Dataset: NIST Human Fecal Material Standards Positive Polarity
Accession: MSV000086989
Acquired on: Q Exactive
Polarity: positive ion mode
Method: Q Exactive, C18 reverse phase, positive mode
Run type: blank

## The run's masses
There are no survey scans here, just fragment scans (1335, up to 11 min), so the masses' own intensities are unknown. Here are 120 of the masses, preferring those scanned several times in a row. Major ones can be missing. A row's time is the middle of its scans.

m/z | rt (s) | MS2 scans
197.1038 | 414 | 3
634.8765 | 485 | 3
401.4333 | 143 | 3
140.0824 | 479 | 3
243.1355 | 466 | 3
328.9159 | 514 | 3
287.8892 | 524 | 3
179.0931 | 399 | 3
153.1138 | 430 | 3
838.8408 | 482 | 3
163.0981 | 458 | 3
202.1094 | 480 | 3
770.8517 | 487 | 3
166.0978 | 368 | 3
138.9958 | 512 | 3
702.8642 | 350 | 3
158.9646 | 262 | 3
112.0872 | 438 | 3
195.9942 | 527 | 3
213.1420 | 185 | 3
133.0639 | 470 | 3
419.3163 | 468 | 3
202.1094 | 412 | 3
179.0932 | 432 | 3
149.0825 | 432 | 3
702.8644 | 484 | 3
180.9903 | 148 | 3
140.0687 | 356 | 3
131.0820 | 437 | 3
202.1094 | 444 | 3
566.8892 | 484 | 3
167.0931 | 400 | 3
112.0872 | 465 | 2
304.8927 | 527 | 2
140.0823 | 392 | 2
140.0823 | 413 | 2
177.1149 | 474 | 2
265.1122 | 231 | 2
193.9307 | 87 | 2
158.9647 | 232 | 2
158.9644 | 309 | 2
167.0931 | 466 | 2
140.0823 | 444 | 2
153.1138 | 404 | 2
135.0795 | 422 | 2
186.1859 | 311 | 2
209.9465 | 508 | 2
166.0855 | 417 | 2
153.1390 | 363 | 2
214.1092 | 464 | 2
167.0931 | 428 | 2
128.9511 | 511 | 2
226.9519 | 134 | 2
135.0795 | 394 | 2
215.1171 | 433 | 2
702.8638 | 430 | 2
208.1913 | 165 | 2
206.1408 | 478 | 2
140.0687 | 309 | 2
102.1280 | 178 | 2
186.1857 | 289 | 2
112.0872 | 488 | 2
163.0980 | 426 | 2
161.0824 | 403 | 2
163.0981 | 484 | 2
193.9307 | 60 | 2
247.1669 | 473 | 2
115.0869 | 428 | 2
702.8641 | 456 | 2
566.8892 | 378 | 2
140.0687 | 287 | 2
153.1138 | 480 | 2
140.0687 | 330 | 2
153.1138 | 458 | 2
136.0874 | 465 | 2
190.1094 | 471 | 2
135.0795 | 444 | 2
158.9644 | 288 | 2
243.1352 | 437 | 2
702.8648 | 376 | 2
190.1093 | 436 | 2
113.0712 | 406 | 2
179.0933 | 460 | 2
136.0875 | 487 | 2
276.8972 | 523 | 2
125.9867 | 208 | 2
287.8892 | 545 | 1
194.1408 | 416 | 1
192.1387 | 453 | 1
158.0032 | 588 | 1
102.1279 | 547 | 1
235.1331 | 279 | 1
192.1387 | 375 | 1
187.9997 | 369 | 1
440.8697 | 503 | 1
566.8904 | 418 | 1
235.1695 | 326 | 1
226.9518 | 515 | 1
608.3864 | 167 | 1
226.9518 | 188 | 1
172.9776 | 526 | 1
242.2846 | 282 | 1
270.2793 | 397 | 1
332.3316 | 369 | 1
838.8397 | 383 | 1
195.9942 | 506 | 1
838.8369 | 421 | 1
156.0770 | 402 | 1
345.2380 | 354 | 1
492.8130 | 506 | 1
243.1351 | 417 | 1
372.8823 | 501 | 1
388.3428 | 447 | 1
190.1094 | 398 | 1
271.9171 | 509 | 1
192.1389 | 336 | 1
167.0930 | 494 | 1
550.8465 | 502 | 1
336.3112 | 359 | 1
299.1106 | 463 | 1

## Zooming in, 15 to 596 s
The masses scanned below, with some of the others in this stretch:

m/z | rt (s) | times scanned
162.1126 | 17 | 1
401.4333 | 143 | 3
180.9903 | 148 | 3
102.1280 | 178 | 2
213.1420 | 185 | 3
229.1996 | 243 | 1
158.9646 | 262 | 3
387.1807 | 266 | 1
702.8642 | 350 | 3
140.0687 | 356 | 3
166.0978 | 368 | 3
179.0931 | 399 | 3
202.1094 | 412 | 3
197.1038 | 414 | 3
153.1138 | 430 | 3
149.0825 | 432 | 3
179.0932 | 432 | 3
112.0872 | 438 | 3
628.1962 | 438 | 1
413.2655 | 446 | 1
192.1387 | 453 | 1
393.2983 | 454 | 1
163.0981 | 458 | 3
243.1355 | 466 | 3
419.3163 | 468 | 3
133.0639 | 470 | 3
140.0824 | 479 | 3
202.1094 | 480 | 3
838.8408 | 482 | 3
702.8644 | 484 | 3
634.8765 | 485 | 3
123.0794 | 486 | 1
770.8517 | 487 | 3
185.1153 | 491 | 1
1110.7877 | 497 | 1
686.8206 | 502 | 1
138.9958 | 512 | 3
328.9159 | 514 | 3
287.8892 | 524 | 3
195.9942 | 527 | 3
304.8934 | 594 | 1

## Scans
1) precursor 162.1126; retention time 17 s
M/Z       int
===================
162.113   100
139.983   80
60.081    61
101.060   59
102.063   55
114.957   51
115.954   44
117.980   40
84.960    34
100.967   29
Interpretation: Best ion formula, uncertain: C7H16NO3+. A better scan would help confirm this.

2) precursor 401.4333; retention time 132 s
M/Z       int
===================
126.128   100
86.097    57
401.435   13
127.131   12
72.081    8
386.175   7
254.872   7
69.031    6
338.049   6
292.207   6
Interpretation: Small ions: 126.128 C8H16N+, 86.097 C5H12N+, 72.081 C4H10N+. Possible markers: 86.097 (leucine or isoleucine immonium).

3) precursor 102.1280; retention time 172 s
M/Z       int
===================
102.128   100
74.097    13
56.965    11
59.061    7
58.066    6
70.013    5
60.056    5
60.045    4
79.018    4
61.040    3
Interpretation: Likely formula C6H15N ([M+H]+, ion C6H16N+).

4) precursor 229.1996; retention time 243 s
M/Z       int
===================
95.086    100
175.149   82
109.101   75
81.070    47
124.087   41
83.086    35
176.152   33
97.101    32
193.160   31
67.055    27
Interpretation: Ion formula C13H26NO2+; adduct and structure open. Likely class: Fatty Acyls. The selected precursor is its M+1 isotope peak.

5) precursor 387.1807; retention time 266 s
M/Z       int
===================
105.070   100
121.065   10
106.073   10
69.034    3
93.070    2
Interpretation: [M+H]+ of C22H26O6; best candidate, uncertain: Cc1ccc(C2OC3COC(c4ccc(C)cc4)OC3C(C(O)CO)O2)cc1.
Assigned peaks:
121.065 C8H9O+
105.070 C8H9+
Chance of each structure for C22H26O6 [M+H]+:
Cc1ccc(C2OC3COC(c4ccc(C)cc4)OC3C(C(O)CO)O2)cc1, p=0.51
Cc1ccc(C2OCC(C3OC(c4ccc(C)cc4)OC3C(O)CO)O2)cc1, p=0.05
Cc1ccc(C2OCC(C(O)C(O)C3COC(c4ccc(C)cc4)O3)O2)cc1, p=0.04
none of these, p=0.40

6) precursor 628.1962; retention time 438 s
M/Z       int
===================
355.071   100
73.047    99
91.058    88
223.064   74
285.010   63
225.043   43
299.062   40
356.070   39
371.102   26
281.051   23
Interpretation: No confident match or formula.

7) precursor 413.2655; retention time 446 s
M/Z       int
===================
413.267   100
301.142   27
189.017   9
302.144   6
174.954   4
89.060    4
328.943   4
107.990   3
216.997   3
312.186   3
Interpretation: Tentatively Diisooctyl phthalate, CC(C)CCCCCOC(=O)c1ccccc1C(=O)OCCCCCC(C)C or a related isomer (C24H38O4, [M+Na]+). Likely class: Benzene and substituted derivatives. A better scan would help confirm this.
Assigned peaks:
413.267 C24H38NaO4+ (precursor)
301.142 C16H22NaO4+
189.017 C8H6NaO4+

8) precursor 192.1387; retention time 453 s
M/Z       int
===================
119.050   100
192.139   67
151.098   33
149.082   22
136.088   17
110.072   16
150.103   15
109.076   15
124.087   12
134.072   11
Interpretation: Ion formula C12H18NO+; adduct and structure open.

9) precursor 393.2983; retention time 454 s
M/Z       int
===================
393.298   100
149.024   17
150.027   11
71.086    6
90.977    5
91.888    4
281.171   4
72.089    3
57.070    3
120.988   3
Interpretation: Ion formula C22H42NaO4+; adduct and structure open. A better scan would help confirm this.

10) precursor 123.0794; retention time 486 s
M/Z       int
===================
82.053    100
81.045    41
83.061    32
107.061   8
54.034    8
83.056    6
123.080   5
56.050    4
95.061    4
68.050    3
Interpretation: Small ions: 107.061 C6H7N2+, 83.061 C4H7N2+, 81.045 C4H5N2+, 54.034 C3H4N+.

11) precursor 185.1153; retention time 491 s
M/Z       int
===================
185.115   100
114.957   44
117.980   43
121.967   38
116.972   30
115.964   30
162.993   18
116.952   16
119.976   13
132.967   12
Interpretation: Unassigned.

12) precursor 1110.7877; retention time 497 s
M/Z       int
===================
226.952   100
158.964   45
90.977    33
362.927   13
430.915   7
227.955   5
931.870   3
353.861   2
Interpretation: Likely salt cluster ion.

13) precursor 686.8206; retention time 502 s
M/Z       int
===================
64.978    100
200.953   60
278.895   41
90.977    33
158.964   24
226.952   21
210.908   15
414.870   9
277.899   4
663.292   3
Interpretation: Likely inorganic or metal-containing ion.

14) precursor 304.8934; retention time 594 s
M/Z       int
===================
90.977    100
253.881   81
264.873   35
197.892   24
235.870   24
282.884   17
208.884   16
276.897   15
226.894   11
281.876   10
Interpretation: Likely inorganic or metal-containing ion.

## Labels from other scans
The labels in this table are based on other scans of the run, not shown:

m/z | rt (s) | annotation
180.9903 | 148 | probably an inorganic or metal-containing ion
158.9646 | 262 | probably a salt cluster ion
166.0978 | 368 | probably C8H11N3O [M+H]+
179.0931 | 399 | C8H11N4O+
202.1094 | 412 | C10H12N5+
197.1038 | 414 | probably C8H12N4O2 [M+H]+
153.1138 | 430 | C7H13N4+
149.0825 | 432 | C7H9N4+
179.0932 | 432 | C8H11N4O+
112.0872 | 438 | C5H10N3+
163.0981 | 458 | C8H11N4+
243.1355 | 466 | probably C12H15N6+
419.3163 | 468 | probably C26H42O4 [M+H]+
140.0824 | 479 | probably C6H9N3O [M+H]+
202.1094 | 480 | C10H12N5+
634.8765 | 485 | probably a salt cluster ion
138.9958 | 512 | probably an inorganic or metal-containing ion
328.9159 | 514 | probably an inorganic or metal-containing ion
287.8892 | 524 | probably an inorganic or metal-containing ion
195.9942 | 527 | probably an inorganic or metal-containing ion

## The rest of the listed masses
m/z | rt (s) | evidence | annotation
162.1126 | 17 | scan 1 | tentatively C7H16NO3+
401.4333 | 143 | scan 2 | unknown
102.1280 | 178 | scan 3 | probably C6H15N [M+H]+
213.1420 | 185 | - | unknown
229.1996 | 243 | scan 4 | perhaps an isotope peak of C13H26NO2+
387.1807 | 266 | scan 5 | tentatively Cc1ccc(C2OC3COC(c4ccc(C)cc4)OC3C(C(O)CO)O2)cc1, C22H26O6 [M+H]+
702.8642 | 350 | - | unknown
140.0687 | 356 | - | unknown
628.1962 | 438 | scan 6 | unknown
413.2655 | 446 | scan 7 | tentatively Diisooctyl phthalate or an isomer, C24H38O4 [M+Na]+, usually a lab contaminant
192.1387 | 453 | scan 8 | probably C12H18NO+
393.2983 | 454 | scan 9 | probably C22H42NaO4+
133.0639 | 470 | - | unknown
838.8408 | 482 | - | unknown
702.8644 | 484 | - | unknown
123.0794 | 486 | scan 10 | unknown
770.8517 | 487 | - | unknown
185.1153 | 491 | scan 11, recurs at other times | unknown (perhaps background, or a peak's tail)
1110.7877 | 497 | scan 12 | probably a salt cluster ion
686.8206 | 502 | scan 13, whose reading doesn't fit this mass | unknown
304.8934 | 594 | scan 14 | probably an inorganic or metal-containing ion